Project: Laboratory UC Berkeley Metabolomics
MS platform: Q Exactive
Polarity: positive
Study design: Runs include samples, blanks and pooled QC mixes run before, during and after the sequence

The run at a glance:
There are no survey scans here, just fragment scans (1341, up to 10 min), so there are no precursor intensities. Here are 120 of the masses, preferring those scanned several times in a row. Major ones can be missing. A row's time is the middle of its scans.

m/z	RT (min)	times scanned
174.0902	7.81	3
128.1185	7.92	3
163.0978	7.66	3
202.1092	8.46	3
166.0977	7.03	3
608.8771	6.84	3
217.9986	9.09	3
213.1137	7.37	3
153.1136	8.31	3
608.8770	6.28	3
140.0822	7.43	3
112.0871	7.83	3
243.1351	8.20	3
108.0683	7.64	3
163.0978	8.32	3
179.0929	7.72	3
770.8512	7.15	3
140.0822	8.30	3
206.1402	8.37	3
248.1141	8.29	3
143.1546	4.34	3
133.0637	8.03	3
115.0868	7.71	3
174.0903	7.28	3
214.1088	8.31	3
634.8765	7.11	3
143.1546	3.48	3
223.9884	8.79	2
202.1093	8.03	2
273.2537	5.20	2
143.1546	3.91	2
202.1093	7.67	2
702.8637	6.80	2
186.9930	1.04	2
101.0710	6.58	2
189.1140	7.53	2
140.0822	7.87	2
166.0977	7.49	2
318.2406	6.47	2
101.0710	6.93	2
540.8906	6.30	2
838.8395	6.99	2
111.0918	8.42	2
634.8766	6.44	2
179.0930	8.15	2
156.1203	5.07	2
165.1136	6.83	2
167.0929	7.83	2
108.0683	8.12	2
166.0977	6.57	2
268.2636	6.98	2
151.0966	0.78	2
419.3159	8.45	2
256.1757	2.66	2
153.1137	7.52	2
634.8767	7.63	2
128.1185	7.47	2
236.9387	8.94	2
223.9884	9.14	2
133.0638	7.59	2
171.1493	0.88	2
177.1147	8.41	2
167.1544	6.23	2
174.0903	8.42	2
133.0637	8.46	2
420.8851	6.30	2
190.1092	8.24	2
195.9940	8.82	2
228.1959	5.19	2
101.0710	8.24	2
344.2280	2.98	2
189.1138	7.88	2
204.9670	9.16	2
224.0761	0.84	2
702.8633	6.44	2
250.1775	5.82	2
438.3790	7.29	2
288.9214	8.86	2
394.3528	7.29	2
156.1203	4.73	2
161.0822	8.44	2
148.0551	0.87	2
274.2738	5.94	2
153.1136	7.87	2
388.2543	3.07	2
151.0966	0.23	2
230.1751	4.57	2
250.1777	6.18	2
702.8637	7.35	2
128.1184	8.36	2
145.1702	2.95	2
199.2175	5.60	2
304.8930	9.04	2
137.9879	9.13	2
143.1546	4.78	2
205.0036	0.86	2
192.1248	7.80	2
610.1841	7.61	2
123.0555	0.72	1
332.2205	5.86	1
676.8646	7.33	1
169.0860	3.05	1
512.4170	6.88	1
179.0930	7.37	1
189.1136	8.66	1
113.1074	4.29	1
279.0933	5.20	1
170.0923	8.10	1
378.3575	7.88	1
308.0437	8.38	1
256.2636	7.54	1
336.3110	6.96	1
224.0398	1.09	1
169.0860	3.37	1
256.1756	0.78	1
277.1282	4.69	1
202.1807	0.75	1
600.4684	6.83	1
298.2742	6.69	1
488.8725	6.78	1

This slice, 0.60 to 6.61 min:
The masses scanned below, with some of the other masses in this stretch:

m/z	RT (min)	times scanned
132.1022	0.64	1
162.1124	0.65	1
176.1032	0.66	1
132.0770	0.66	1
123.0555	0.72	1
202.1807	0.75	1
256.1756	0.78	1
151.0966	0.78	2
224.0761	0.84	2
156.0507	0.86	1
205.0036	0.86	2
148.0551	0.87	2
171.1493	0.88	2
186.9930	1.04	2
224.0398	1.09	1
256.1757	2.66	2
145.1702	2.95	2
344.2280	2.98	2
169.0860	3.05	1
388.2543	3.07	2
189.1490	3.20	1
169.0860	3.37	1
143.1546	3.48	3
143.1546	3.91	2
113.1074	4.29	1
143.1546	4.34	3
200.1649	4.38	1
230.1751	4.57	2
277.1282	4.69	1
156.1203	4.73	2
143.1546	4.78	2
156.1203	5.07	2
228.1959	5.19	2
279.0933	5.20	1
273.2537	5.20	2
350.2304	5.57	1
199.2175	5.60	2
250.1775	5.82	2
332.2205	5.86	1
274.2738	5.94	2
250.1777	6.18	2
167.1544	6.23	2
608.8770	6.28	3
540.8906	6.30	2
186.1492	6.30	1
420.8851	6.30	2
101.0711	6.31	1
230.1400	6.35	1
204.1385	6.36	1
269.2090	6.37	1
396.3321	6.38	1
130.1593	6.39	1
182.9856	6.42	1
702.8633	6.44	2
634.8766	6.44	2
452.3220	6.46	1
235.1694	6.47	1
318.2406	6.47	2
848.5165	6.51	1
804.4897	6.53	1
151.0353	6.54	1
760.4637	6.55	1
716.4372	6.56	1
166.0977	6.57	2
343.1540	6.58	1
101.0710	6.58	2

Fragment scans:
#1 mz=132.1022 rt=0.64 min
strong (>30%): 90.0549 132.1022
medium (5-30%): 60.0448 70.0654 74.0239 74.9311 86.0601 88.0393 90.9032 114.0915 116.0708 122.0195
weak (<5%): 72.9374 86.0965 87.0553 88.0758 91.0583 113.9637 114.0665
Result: C6H14NO2+; most likely C6H13NO2 as [M+H]+. No structure assigned. Likely class: Carboxylic acids and derivatives.
Assigned peaks:
60.0448 C2H6NO+ loss of C4H8O
70.0654 C4H8N+ loss of C2H6O2
74.0239 C2H4NO2+ loss of C4H10
86.0601 C4H8NO+ loss of C2H6O
88.0393 C3H6NO2+ loss of C3H8
90.0549 C3H8NO2+ loss of C3H6
114.0915 C6H12NO+ loss of H2O
116.0708 C5H10NO2+ loss of CH4
132.1022 C6H14NO2+ precursor

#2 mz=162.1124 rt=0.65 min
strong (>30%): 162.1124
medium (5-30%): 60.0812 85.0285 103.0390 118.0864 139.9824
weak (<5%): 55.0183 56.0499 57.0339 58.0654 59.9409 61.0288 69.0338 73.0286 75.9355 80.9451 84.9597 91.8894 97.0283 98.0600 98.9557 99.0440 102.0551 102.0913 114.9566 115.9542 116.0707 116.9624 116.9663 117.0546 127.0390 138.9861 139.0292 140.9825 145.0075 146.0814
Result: Composition C7H16NO3+; not identified further.
Assigned peaks:
56.0499 C3H6N+ loss of C4H10O3
57.0339 C3H5O+ loss of C4H11NO2
58.0654 C3H8N+ loss of C4H8O3
60.0812 C3H10N+ loss of C4H6O3
61.0288 C2H5O2+ loss of C5H11NO
69.0338 C4H5O+
73.0286 C3H5O2+ loss of C4H11NO
85.0285 C4H5O2+
98.0600 C5H8NO+
99.0440 C5H7O2+
102.0551 C4H8NO2+ loss of C3H8O
102.0913 C5H12NO+ loss of C2H4O2
103.0390 C4H7O3+ loss of C3H9N
116.0707 C5H10NO2+ loss of C2H6O
117.0546 C5H9O3+ loss of C2H7N
118.0864 C5H12NO2+ loss of C2H4O
146.0814 C6H12NO3+ loss of CH4
162.1124 C7H16NO3+ precursor

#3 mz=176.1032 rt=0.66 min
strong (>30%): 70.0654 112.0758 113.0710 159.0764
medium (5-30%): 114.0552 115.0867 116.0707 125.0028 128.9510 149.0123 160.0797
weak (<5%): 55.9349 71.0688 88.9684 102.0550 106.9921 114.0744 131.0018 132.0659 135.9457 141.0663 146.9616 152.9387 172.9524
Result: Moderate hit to Citrulline, NC(=O)NCCCC(N)C(=O)O; C6H13N3O3 as [M+H]+. The formula is firmer than the structure. Class: Organic acids and derivatives > Carboxylic acids and derivatives.
Assigned peaks:
70.0654 C4H8N+ loss of C2H6N2O3
113.0710 C5H9N2O+ loss of CH5NO2
114.0552 C5H8NO2+ loss of CH6N2O
115.0867 C5H11N2O+ loss of CH3NO2
116.0707 C5H10NO2+ loss of CH4N2O
141.0663 C6H9N2O2+ loss of H2O + NH3
159.0764 C6H11N2O3+ loss of NH3

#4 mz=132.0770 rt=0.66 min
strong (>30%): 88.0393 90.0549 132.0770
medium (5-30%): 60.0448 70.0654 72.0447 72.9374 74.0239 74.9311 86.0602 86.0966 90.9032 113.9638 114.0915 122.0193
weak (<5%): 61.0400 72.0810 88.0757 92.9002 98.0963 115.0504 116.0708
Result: C4H10N3O2+; most likely C4H9N3O2 as [M+H]+. No structure assigned. Likely class: Carboxylic acids and derivatives.
Ranked candidates for C4H9N3O2 [M+H]+:
Creatine, CN(CC(=O)O)C(=N)N, p=0.26
3-(hydrazinylmethylideneamino)propanoic acid, NN=CNCCC(=O)O, p=0.08
3-Guanidinopropionic acid, NC(N)=NCCC(=O)O, p=0.04
none of these, p=0.62
Assigned peaks:
60.0448 C2H6NO+ loss of C2H4N2O
72.0447 C3H6NO+ loss of CH4N2O
74.0239 C2H4NO2+ loss of C2H6N2
88.0393 C3H6NO2+ loss of CH4N2
90.0549 C3H8NO2+ loss of CH2N2
115.0504 C4H7N2O2+ loss of NH3
132.0770 C4H10N3O2+ precursor

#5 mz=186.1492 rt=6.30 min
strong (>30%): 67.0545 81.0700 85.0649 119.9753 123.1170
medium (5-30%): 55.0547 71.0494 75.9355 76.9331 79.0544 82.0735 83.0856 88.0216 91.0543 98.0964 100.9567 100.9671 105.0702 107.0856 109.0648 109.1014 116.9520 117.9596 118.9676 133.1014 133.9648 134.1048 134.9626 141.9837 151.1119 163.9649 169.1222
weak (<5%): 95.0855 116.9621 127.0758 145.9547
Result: C10H20NO2+; most likely C10H16O2 as [M+NH4]+. No structure assigned.
Assigned peaks:
55.0547 C4H7+ loss of C6H13NO2
67.0545 C5H7+ loss of C5H13NO2
71.0494 C4H7O+ loss of C6H13NO
79.0544 C6H7+
81.0700 C6H9+ loss of C4H11NO2
83.0856 C6H11+ loss of C4H9NO2
85.0649 C5H9O+ loss of C5H11NO
91.0543 C7H7+
95.0855 C7H11+ loss of C3H9NO2
105.0702 C8H9+
107.0856 C8H11+
109.0648 C7H9O+
109.1014 C8H13+ loss of C2H7NO2
123.1170 C9H15+ loss of CH5NO2
127.0758 C7H11O2+ loss of C3H9N
133.1014 C10H13+ loss of 2 H2O + NH3
151.1119 C10H15O+ loss of H2O + NH3
169.1222 C10H17O2+ loss of NH3

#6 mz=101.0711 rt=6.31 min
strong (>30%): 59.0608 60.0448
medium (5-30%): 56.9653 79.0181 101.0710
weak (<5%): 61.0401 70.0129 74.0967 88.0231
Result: Ion formula probably C4H9N2O+.
Assigned peaks:
59.0608 C2H7N2+ loss of C2H2O
60.0448 C2H6NO+ loss of C2H3N
101.0710 C4H9N2O+ precursor

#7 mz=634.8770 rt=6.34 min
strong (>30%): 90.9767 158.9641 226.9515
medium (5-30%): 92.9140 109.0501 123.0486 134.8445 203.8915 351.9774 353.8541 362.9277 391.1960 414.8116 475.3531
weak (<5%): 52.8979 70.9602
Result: Reads as salt cluster ion.

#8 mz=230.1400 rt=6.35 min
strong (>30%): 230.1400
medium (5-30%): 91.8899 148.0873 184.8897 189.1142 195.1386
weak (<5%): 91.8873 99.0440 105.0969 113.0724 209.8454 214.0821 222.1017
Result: Composition C12H16N5+; not identified further. This scan alone may not settle the call.

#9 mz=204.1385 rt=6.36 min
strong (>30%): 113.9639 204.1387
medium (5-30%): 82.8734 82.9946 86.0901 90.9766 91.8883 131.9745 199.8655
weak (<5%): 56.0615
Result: Reads as inorganic or metal-containing ion.

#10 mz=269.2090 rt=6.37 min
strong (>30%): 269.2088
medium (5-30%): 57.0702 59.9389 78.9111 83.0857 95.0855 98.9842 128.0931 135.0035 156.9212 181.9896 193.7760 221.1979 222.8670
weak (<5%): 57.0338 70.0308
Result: Ion formula probably C14H30NaO3+. Another ion of the same compound would help confirm this.

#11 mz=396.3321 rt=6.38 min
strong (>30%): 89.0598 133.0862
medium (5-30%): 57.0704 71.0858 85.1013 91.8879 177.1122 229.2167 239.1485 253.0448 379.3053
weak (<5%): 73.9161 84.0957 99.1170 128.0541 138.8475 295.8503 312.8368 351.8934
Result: [M+NH4]+ of C20H42O6; a weak lead is 2-[2-[2-[2-(2-decoxyethoxy)ethoxy]ethoxy]ethoxy]ethanol, CCCCCCCCCCOCCOCCOCCOCCOCCO or something close to it. Likely class: Organooxygen compounds.
Assigned peaks:
57.0704 C4H9+
71.0858 C5H11+
85.1013 C6H13+
89.0598 C4H9O2+
99.1170 C7H15+
133.0862 C6H13O3+
177.1122 C8H17O4+
239.1485 C10H23O6+ loss of C10H23N
379.3053 C20H43O6+ loss of NH3

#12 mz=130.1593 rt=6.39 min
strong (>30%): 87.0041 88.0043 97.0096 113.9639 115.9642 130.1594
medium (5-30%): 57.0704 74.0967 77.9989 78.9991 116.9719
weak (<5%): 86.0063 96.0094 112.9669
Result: Ion formula probably C8H20N+. Possibly formed in the source. Much of the strong signal is not assigned to this ion.

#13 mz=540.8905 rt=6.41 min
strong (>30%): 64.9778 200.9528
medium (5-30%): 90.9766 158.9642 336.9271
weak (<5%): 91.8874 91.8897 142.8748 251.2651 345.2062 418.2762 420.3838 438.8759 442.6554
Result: Reads as inorganic or metal-containing ion.

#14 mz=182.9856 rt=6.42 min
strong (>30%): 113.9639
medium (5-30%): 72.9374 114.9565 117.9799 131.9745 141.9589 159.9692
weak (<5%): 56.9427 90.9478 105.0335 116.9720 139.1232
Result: Reads as inorganic or metal-containing ion.

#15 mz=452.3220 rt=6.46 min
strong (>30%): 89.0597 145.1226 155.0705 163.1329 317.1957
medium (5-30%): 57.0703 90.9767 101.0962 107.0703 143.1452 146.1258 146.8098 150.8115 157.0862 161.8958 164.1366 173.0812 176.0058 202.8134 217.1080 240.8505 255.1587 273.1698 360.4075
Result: [M+NH4]+ of C22H42O8; best candidate, uncertain: Bis[2-(2-butoxyethoxy)ethyl] hexandioate, CCCCOCCOCCOC(=O)CCCCC(=O)OCCOCCOCCCC.
Ranked candidates for C22H42O8 [M+NH4]+:
Bis[2-(2-butoxyethoxy)ethyl] hexandioate, CCCCOCCOCCOC(=O)CCCCC(=O)OCCOCCOCCCC, p=0.69
bis[2-(2-butoxyethoxy)ethyl] 2-propylpropanedioate, CCCCOCCOCCOC(=O)C(CCC)C(=O)OCCOCCOCCCC, p=0.03
none of these, p=0.28
Assigned peaks:
57.0703 C4H9+
89.0597 C4H9O2+
101.0962 C6H13O+
107.0703 C4H11O3+
145.1226 C8H17O2+
155.0705 C8H11O3+
157.0862 C8H13O3+
163.1329 C8H19O3+
173.0812 C8H13O4+
217.1080 C10H17O5+

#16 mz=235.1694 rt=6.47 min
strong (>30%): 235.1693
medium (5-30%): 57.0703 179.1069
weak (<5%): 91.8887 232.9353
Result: C15H23O2+; most likely C15H22O2 as [M+H]+. No structure assigned.
Ranked candidates for C15H22O2 [M+H]+:
3,5-Ditert-butyl-4-hydroxybenzaldehyde, CC(C)(C)c1cc(C=O)cc(C(C)(C)C)c1O, p=0.39
3,5-Di-tert-butylsalicylaldehyde, CC(C)(C)c1cc(C=O)c(O)c(C(C)(C)C)c1, p=0.08
none of these, p=0.53
Assigned peaks:
57.0703 C4H9+ loss of C11H14O2
179.1069 C11H15O2+ loss of C4H8
235.1693 C15H23O2+ precursor

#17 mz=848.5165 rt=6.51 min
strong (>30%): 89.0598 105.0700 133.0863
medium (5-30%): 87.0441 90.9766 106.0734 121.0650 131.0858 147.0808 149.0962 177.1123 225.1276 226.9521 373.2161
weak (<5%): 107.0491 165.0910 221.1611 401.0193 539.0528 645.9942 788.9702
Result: C46H74NO13+; most likely C46H70O13 as [M+NH4]+. No structure assigned.
Ranked candidates for C46H70O13 [M+NH4]+:
CC(OCCOCCOCCOCCOCCOCCOCCOCCOCCOCCOCCOCCOc1ccc(C(C)c2ccccc2)cc1)c1ccccc1 (in silico), p=0.11
none of these, p=0.89
Assigned peaks:
87.0441 C4H7O2+
105.0700 C8H9+
121.0650 C8H9O+
131.0858 C10H11+
147.0808 C10H11O+
149.0962 C10H13O+
225.1276 C16H17O+
373.2161 C26H29O2+

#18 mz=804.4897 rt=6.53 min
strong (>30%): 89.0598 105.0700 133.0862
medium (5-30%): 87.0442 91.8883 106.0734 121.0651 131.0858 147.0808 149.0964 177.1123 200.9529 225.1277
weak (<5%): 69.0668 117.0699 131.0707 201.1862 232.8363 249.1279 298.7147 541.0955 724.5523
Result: C44H70NO12+; most likely C44H66O12 as [M+NH4]+. No structure assigned.
Assigned peaks:
87.0442 C4H7O2+
105.0700 C8H9+
121.0651 C8H9O+
131.0707 C6H11O3+
131.0858 C10H11+
147.0808 C10H11O+
149.0964 C10H13O+
225.1277 C16H17O+
249.1279 C18H17O+

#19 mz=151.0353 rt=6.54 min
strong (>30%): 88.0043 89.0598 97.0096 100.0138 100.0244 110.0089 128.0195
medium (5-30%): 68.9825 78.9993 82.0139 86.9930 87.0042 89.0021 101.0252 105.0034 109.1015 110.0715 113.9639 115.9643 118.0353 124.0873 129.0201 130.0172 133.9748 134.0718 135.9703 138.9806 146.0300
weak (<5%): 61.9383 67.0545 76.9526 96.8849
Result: No annotation.

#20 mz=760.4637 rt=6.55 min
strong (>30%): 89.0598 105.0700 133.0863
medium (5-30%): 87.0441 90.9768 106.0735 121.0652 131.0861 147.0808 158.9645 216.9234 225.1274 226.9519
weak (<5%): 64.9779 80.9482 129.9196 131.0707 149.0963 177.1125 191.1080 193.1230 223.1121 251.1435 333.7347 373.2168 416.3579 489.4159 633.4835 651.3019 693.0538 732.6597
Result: Fragments with one fitting formula: 133.0863 C6H13O3+, 131.0861 C10H11+, 121.0652 C8H9O+, 105.0700 C8H9+, 89.0598 C4H9O2+, 87.0441 C4H7O2+. Possible markers: 133.0863 (polyethylene glycol unit), 89.0598 (polyethylene glycol unit).

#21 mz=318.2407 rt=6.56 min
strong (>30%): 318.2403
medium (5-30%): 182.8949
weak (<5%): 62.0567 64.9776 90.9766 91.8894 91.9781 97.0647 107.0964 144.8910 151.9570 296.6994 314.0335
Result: Ion formula probably C18H33NNaO2+. Another ion of the same compound would help confirm this.

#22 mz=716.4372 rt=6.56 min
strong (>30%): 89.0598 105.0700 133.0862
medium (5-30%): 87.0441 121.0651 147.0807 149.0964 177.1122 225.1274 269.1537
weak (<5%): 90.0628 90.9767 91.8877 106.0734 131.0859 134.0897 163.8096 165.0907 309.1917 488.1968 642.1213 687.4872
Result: Ion formula probably C40H62NO10+.
Assigned peaks:
87.0441 C4H7O2+
105.0700 C8H9+
121.0651 C8H9O+
131.0859 C10H11+
147.0807 C10H11O+
149.0964 C10H13O+
225.1274 C16H17O+
269.1537 C18H21O2+

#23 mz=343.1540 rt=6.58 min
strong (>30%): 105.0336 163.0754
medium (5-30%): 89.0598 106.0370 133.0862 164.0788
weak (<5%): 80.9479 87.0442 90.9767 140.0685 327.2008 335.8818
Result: [M+H]+ of C20H22O5; best candidate, uncertain: Di(propylene glycol) dibenzoate, CC(COCC(C)OC(=O)c1ccccc1)OC(=O)c1ccccc1.
Ranked candidates for C20H22O5 [M+H]+:
Di(propylene glycol) dibenzoate, CC(COCC(C)OC(=O)c1ccccc1)OC(=O)c1ccccc1, p=0.59
2-(2-benzoyloxypropoxy)propyl benzoate, CC(COC(=O)c1ccccc1)OCC(C)OC(=O)c1ccccc1, p=0.11
3-(3-benzoyloxypropoxy)propyl benzoate, O=C(OCCCOCCCOC(=O)c1ccccc1)c1ccccc1, p=0.10
2-(1-benzoyloxypropan-2-yloxy)propyl benzoate, CC(COC(=O)c1ccccc1)OC(C)COC(=O)c1ccccc1, p=0.09
none of these, p=0.11
Assigned peaks:
105.0336 C7H5O+
163.0754 C10H11O2+ loss of C10H12O3

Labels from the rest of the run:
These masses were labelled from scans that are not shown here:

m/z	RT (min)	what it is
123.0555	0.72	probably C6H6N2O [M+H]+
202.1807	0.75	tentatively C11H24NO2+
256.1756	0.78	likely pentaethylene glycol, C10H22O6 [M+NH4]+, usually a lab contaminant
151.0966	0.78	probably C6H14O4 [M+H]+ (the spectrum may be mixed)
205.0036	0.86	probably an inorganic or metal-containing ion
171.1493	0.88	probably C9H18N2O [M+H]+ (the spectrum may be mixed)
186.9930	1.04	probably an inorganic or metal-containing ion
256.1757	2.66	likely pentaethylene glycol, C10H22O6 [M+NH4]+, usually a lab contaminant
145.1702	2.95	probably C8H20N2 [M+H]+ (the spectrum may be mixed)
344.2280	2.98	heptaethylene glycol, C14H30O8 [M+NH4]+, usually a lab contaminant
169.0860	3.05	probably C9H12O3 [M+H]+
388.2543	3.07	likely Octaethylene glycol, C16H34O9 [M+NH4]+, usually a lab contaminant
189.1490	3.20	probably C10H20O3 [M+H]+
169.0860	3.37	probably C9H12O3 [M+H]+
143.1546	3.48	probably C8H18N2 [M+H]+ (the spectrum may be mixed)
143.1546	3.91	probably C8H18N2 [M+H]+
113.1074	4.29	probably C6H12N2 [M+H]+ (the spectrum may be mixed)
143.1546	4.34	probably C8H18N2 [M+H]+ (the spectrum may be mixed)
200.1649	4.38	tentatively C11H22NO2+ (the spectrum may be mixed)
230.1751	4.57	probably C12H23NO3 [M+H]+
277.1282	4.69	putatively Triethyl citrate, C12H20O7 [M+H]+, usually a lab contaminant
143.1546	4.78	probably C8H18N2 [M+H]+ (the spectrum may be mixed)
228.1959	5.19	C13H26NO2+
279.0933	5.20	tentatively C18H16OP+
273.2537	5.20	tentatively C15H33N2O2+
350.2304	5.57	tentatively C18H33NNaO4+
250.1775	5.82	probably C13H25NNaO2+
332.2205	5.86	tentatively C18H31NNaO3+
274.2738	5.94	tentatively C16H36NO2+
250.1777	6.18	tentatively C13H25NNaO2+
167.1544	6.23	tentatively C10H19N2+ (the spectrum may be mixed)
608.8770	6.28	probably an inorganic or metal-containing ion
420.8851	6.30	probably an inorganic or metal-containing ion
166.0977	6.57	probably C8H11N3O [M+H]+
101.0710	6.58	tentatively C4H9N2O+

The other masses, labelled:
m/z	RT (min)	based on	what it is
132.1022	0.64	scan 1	probably C6H13NO2 [M+H]+
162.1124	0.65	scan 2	C7H16NO3+
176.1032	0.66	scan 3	tentatively Citrulline or an isomer, C6H13N3O3 [M+H]+
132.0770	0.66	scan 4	probably C4H9N3O2 [M+H]+
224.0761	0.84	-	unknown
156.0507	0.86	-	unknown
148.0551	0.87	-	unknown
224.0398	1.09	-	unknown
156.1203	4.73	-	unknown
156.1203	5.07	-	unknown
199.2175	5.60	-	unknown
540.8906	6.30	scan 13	probably an inorganic or metal-containing ion
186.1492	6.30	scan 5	probably C10H16O2 [M+NH4]+
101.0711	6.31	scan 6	tentatively C4H9N2O+
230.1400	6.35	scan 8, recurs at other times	probably C12H16N5+ (perhaps background, or a peak's tail)
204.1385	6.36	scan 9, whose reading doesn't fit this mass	unknown
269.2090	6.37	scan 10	tentatively C14H30NaO3+
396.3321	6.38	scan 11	tentatively 2-[2-[2-[2-(2-decoxyethoxy)ethoxy]ethoxy]ethoxy]ethanol or an isomer, C20H42O6 [M+NH4]+, usually a lab contaminant
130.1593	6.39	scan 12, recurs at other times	tentatively C8H20N+ (the spectrum may be mixed) (perhaps background, or a peak's tail)
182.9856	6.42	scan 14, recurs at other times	probably an inorganic or metal-containing ion (perhaps background, or a peak's tail)
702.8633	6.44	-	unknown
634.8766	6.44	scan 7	probably a salt cluster ion
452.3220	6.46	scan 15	tentatively Bis[2-(2-butoxyethoxy)ethyl] hexandioate, C22H42O8 [M+NH4]+, usually a lab contaminant
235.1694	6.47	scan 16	probably C15H22O2 [M+H]+
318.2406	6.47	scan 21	tentatively C18H33NNaO2+
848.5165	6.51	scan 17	probably C46H70O13 [M+NH4]+, in a PEG-type series, so probably a contaminant
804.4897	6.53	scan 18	probably C44H66O12 [M+NH4]+, in a PEG-type series, so probably a contaminant
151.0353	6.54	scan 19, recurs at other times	unknown (perhaps background, or a peak's tail)
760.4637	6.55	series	likely an ethoxylated polymer, in a series 44.026 Da apart in neutral mass
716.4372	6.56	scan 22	tentatively C40H62NO10+, in a PEG-type series, so probably a contaminant
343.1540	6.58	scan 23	tentatively Di(propylene glycol) dibenzoate, C20H22O5 [M+H]+, usually a lab contaminant